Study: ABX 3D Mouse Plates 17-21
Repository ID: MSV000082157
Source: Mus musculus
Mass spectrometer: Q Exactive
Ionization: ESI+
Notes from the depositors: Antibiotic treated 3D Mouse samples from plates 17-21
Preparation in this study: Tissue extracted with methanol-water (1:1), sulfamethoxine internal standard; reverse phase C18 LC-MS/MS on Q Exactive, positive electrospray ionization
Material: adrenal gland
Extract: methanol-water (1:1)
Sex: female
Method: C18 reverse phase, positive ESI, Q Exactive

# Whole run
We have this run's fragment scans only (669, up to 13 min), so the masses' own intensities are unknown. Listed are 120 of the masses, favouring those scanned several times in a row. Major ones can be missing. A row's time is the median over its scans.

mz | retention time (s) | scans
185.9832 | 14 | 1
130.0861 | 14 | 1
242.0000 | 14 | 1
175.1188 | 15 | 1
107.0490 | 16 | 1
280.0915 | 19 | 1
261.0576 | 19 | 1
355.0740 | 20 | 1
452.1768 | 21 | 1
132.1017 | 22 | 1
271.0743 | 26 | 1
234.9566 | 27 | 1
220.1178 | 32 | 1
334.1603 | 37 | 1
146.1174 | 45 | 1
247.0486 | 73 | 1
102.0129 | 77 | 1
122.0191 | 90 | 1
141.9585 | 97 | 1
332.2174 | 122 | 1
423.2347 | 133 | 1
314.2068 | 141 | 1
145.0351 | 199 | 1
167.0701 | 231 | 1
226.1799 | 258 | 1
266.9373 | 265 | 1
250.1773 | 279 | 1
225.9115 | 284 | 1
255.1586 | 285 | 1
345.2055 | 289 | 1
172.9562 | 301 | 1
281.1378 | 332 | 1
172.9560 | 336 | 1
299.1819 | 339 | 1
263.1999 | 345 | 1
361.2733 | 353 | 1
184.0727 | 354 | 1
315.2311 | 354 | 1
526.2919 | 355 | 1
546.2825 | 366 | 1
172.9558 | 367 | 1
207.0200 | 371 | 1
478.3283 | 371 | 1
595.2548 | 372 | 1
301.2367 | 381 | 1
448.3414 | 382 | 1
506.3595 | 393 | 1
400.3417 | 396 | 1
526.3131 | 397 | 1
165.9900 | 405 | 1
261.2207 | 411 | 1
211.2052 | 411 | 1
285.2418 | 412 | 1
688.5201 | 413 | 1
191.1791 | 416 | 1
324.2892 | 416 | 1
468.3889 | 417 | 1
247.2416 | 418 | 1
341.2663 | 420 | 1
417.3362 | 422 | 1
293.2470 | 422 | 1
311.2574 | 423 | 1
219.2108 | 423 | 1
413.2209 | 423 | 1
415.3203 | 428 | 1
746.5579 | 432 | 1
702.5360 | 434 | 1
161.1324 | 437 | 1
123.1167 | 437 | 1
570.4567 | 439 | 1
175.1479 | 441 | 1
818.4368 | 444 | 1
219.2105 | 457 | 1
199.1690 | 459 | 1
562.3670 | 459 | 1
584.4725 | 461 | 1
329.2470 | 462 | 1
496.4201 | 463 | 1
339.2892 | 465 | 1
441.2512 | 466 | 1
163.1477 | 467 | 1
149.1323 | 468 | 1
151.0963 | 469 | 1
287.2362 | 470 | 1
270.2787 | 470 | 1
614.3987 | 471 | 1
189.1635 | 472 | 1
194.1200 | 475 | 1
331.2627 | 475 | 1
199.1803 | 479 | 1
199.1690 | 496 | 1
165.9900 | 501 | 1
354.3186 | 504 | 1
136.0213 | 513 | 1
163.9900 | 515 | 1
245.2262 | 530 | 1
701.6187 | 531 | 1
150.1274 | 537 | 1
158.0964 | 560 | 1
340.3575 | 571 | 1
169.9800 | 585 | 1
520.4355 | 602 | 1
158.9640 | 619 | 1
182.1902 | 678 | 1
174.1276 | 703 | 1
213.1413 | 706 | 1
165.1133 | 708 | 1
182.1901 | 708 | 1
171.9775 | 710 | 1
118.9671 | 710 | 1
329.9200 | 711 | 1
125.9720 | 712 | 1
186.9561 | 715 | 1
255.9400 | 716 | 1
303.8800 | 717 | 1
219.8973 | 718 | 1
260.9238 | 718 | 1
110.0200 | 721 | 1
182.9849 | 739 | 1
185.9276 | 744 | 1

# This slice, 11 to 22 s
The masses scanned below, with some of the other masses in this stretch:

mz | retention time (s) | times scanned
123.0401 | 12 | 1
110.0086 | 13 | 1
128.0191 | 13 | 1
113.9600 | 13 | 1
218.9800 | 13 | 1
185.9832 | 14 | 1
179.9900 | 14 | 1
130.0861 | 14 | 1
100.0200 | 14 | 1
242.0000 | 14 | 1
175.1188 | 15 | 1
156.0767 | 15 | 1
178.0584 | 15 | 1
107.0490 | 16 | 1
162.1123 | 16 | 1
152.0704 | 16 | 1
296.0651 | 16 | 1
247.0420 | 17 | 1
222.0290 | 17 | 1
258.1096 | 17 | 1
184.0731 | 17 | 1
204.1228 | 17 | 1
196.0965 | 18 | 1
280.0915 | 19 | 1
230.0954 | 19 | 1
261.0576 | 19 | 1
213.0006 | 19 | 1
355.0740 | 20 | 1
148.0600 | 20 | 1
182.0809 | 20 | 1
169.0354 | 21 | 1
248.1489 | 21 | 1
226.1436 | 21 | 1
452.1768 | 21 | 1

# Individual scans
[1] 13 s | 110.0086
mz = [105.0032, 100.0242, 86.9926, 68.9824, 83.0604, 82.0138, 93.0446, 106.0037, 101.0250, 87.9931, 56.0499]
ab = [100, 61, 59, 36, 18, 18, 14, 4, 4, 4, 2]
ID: Probably not a sample metabolite as such: magnesium adduct ion, MgC3H4NO2+.

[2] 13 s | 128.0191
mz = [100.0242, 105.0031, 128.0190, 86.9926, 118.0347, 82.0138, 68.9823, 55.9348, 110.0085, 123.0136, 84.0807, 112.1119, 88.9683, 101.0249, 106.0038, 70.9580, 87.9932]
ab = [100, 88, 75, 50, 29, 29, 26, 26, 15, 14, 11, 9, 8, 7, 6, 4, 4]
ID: Probably not a sample metabolite as such: magnesium adduct ion, MgC3H6NO3+.

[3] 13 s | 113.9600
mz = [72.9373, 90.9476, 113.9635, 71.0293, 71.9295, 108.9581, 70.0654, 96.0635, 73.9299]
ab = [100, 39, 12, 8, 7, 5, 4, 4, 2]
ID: Reads as inorganic or metal-containing ion.

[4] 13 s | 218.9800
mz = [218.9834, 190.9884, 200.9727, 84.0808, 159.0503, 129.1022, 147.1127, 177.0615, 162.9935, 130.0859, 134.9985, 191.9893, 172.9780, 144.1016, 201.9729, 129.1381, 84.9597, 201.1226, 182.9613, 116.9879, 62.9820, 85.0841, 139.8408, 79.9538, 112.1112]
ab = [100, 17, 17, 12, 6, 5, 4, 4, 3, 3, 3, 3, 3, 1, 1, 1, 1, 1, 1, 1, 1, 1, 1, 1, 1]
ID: No formula scored well. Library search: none.

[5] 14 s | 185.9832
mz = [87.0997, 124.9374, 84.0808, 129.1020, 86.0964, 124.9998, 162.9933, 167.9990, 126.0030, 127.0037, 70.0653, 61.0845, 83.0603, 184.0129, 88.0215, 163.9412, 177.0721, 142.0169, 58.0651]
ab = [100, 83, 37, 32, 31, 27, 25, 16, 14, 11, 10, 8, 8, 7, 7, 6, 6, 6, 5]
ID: Reads as inorganic or metal-containing ion. This scan alone may not settle the call.

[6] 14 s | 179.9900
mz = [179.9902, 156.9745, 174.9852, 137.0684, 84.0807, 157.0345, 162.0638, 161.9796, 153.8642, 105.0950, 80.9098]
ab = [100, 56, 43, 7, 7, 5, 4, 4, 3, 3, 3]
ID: Reads as inorganic or metal-containing ion.

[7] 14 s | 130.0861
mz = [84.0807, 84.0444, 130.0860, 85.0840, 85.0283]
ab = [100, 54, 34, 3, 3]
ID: Composition C6H12NO2+; not identified further. Likely class: Carboxylic acids and derivatives.
Annotated peaks:
  130.0860 C6H12NO2+ precursor
  84.0807 C5H10N+ loss of CH2O2
  84.0444 C4H6NO+ loss of C2H6O

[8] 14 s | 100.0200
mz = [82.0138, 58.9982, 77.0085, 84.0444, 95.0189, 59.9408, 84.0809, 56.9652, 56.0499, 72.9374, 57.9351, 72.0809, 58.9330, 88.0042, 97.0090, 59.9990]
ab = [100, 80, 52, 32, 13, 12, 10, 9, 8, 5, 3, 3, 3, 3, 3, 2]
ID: No formula scored well. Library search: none.

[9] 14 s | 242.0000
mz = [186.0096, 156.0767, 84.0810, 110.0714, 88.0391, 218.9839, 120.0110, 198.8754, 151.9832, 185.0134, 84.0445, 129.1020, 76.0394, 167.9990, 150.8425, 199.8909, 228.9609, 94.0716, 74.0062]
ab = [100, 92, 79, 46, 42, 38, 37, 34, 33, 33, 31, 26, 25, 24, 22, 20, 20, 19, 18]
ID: Reads as inorganic or metal-containing ion. This scan alone may not settle the call.

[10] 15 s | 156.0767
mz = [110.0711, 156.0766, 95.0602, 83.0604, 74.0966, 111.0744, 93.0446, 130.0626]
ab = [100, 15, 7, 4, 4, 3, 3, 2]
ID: histidine, NC(Cc1c[nH]cn1)C(=O)O; C6H9N3O2, [M+H]+. No standard was run. Likely class: Carboxylic acids and derivatives.
Structure candidates for C6H9N3O2 [M+H]+, most likely first:
  histidine, NC(Cc1c[nH]cn1)C(=O)O, p=0.91
  none of these, p=0.09
Annotated peaks:
  156.0766 C6H10N3O2+ precursor
  110.0711 C5H8N3+ histidine immonium
  95.0602 C5H7N2+ loss of CH3NO2

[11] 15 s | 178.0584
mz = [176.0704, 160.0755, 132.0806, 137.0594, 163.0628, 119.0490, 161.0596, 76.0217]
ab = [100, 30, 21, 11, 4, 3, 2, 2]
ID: Elutes with scan 10, and the two masses fit one molecule, C6H9N3O2, as [M+H]+ there and [M+Na]+ here. So this ion is probably C6H9N3NaO2+.

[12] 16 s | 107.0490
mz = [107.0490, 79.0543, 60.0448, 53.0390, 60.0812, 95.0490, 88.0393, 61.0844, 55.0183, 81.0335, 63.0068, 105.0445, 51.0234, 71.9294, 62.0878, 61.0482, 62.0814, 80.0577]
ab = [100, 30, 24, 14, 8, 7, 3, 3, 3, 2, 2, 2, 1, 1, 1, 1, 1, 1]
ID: Composition C7H7O+; not identified further. Possibly formed in the source.
Annotated peaks:
  81.0335 C5H5O+ loss of C2H2
  79.0543 C6H7+ loss of CO
  55.0183 C3H3O+ loss of C4H4
  53.0390 C4H5+ loss of C3H2O
  51.0234 C4H3+ loss of C3H4O

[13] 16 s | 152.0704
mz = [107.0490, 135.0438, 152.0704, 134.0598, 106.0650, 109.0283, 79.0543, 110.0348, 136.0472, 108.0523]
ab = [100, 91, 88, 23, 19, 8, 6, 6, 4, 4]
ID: C8H11NO3, seen as [M+H-H2O]+. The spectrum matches Norepinephrine, NCC(O)c1ccc(O)c(O)c1 (MSI level 2). Class: Benzenoids > Phenols.
Annotated peaks:
  152.0704 C8H10NO2+ precursor
  135.0438 C8H7O2+ loss of NH3
  134.0598 C8H8NO+ loss of H2O
  109.0283 C6H5O2+ loss of C2H5N
  107.0490 C7H7O+ loss of CH3NO
  106.0650 C7H8N+ loss of CH2O2
  79.0543 C6H7+ loss of C2H3NO2

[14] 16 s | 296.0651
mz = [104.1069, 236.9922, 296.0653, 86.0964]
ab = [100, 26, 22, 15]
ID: [M+K]+ of C8H20NO6P, probably Glycero-3-phosphocholine, C[N+](C)(C)CCOP(=O)([O-])OCC(O)CO. Likely class: Glycerophospholipids.
Structure candidates for C8H20NO6P [M+K]+, most likely first:
  Glycero-3-phosphocholine, C[N+](C)(C)CCOP(=O)([O-])OCC(O)CO, p=0.87
  none of these, p=0.13
Annotated peaks:
  296.0653 C8H20KNO6P+ precursor
  236.9922 C5H11KO6P+ loss of C3H9N
  104.1069 C5H14NO+ choline
  86.0964 C5H12N+

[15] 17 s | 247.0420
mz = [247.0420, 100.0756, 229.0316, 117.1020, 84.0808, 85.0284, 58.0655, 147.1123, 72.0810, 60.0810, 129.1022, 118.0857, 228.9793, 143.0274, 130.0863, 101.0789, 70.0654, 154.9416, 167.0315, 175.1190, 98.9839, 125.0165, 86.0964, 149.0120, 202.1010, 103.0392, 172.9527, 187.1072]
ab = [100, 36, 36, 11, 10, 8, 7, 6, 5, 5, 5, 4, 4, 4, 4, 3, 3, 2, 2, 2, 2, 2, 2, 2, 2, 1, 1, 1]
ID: Neutral losses: H2O to 229.0316. By mass alone: 85.0284 C4H5O2+. Possible markers: 85.0284 (the acylcarnitine marker). Candidate ion formulas, none certain: C5H15N2O5S2+, score 0.21; C8H12ClN4OS+, score 0.15. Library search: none.

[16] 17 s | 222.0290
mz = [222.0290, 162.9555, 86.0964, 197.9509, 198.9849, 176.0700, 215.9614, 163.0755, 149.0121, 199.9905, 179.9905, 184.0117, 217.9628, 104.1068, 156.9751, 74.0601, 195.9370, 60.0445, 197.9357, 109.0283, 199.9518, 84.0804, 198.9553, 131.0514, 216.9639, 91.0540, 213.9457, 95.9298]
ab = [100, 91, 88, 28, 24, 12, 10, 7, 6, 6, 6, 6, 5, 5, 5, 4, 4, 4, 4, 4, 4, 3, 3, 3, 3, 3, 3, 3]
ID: [M+K]+ of C5H14NO4P; best candidate, uncertain: Phosphocholine, C[N+](C)(C)CCOP(=O)([O-])O. Likely class: Organic phosphoric acids and derivatives.
Structure candidates for C5H14NO4P [M+K]+, most likely first:
  Phosphocholine, C[N+](C)(C)CCOP(=O)([O-])O, p=0.62
  none of these, p=0.38
Annotated peaks:
  222.0290 C5H14KNO4P+ precursor
  162.9555 C2H5KO4P+ loss of C3H9N
  104.1068 C5H14NO+
  86.0964 C5H12N+
  74.0601 C3H8NO+
  60.0445 C2H6NO+

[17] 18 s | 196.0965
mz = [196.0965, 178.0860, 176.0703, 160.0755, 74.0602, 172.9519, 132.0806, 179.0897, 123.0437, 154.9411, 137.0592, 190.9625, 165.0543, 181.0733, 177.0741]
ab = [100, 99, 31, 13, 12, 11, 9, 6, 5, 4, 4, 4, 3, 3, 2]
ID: [M+H]+ of C10H13NO3; best candidate, uncertain: N-methyl-4,6,7-trihydroxy-1,2,3,4-tetrahydroisoquinoline, CN1Cc2cc(O)c(O)cc2C(O)C1.
Structure candidates for C10H13NO3 [M+H]+, most likely first:
  N-methyl-4,6,7-trihydroxy-1,2,3,4-tetrahydroisoquinoline, CN1Cc2cc(O)c(O)cc2C(O)C1, p=0.55
  2-methyl-3,4-dihydro-1H-isoquinoline-4,7,8-triol, CN1Cc2c(ccc(O)c2O)C(O)C1, p=0.09
  CN1Cc2cc(O)c(O)cc2CC1O (in silico), p=0.03
  none of these, p=0.33
Annotated peaks:
  196.0965 C10H14NO3+ precursor
  178.0860 C10H12NO2+ loss of H2O
  160.0755 C10H10NO+ loss of 2 H2O
  132.0806 C9H10N+ loss of CH2O2 + H2O
  123.0437 C7H7O2+ loss of C3H7NO
  74.0602 C3H8NO+

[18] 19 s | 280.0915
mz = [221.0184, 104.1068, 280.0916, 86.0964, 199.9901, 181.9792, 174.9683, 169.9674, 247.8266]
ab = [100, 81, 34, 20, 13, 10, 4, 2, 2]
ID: Comes out with scan 14, and together they fit one molecule, C8H20NO6P, as [M+K]+ there and [M+Na]+ here. Glycero-3-phosphocholine, C[N+](C)(C)CCOP(=O)([O-])OCC(O)CO; C8H20NO6P, [M+Na]+. No standard was run. Likely class: Glycerophospholipids.
Structure candidates for C8H20NO6P [M+Na]+, most likely first:
  Glycero-3-phosphocholine, C[N+](C)(C)CCOP(=O)([O-])OCC(O)CO, p=0.97
  none of these, p=0.03
Annotated peaks:
  280.0916 C8H20NNaO6P+ precursor
  221.0184 C5H11NaO6P+ loss of C3H9N
  104.1068 C5H14NO+ choline
  86.0964 C5H12N+

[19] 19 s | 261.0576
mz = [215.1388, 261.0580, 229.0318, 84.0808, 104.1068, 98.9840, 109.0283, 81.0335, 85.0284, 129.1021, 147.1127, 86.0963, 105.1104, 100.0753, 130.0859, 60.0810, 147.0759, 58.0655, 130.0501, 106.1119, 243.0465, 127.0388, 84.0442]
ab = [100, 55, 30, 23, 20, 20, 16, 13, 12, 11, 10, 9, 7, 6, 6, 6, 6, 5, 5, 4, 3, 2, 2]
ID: Neutral losses: CH4O to 229.0318. By mass alone: 109.0283 C6H5O2+, 85.0284 C4H5O2+, 81.0335 C5H5O+, 60.0810 C3H10N+, 58.0655 C3H8N+. No formula scored well. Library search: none.

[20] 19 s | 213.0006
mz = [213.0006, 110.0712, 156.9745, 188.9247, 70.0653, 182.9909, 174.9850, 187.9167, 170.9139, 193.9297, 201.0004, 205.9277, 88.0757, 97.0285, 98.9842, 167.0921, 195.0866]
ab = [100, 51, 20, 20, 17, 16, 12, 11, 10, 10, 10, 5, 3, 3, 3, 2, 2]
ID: Reads as metal adduct ion.

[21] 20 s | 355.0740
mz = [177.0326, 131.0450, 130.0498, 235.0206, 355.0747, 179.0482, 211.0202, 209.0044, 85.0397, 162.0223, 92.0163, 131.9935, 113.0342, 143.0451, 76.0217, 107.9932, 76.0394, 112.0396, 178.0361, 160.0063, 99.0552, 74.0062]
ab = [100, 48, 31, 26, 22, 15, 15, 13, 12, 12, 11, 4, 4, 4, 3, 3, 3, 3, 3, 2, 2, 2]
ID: Likely Cys-Gly disulfide, NC(CSSCC(N)C(=O)NCC(=O)O)C(=O)NCC(=O)O or a close isomer (C10H18N4O6S2, [M+H]+). Likely class: Carboxylic acids and derivatives.
Annotated peaks:
  355.0747 C10H19N4O6S2+ precursor
  235.0206 C7H11N2O3S2+
  211.0202 C5H11N2O3S2+
  209.0044 C5H9N2O3S2+
  179.0482 C5H11N2O3S+
  177.0326 C5H9N2O3S+
  162.0223 C5H8NO3S+
  131.0450 C4H7N2O3+
  130.0498 C5H8NO3+
  92.0163 C2H6NOS+
  85.0397 C3H5N2O+

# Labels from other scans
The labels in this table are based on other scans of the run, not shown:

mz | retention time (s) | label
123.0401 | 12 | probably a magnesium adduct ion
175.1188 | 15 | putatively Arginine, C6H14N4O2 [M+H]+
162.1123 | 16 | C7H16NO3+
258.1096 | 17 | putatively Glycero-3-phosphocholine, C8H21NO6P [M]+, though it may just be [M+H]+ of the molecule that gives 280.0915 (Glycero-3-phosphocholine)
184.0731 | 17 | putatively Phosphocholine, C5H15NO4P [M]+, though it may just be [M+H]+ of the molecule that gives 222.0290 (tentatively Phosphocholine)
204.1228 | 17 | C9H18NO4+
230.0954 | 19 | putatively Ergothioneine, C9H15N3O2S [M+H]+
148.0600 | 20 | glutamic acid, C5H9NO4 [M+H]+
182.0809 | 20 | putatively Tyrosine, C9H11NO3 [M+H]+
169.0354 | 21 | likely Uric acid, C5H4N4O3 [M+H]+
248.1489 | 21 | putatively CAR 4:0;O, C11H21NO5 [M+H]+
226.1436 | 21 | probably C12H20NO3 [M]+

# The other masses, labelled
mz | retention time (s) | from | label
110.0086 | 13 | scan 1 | probably a magnesium adduct ion
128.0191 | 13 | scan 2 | probably a magnesium adduct ion
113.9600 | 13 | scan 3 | probably an inorganic or metal-containing ion
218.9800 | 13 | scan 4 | no label
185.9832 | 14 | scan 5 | probably an inorganic or metal-containing ion
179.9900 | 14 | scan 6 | probably an inorganic or metal-containing ion
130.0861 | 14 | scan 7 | C6H12NO2+
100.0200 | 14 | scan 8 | no label
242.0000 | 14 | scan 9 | probably an inorganic or metal-containing ion
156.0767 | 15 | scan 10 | histidine, C6H9N3O2 [M+H]+
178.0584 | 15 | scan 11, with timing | probably [M+Na]+ of the molecule that gives 156.0767 (histidine)
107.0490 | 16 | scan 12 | C7H7O+
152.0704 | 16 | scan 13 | putatively Norepinephrine, C8H11NO3 [M+H-H2O]+
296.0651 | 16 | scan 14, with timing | probably [M+K]+ of the molecule that gives 280.0915 (Glycero-3-phosphocholine)
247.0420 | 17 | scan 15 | no label
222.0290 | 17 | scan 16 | tentatively Phosphocholine, C5H14NO4P [M+K]+
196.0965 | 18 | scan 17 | tentatively N-methyl-4,6,7-trihydroxy-1,2,3,4-tetrahydroisoquinoline, C10H13NO3 [M+H]+
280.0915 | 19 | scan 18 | Glycero-3-phosphocholine, C8H20NO6P [M+Na]+
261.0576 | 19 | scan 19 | no label
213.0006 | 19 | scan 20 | probably a metal adduct ion
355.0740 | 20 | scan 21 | likely Cys-Gly disulfide or an isomer, C10H18N4O6S2 [M+H]+
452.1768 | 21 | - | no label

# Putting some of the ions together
- At 15 s, 2 masses probably come from one molecule, histidine (C6H9N3O2): 156.0767 [M+H]+ and 178.0584 [M+Na]+.
- At 19 s, 2 masses probably come from one molecule, Glycero-3-phosphocholine (C8H20NO6P): 280.0915 [M+Na]+ and 296.0651 [M+K]+.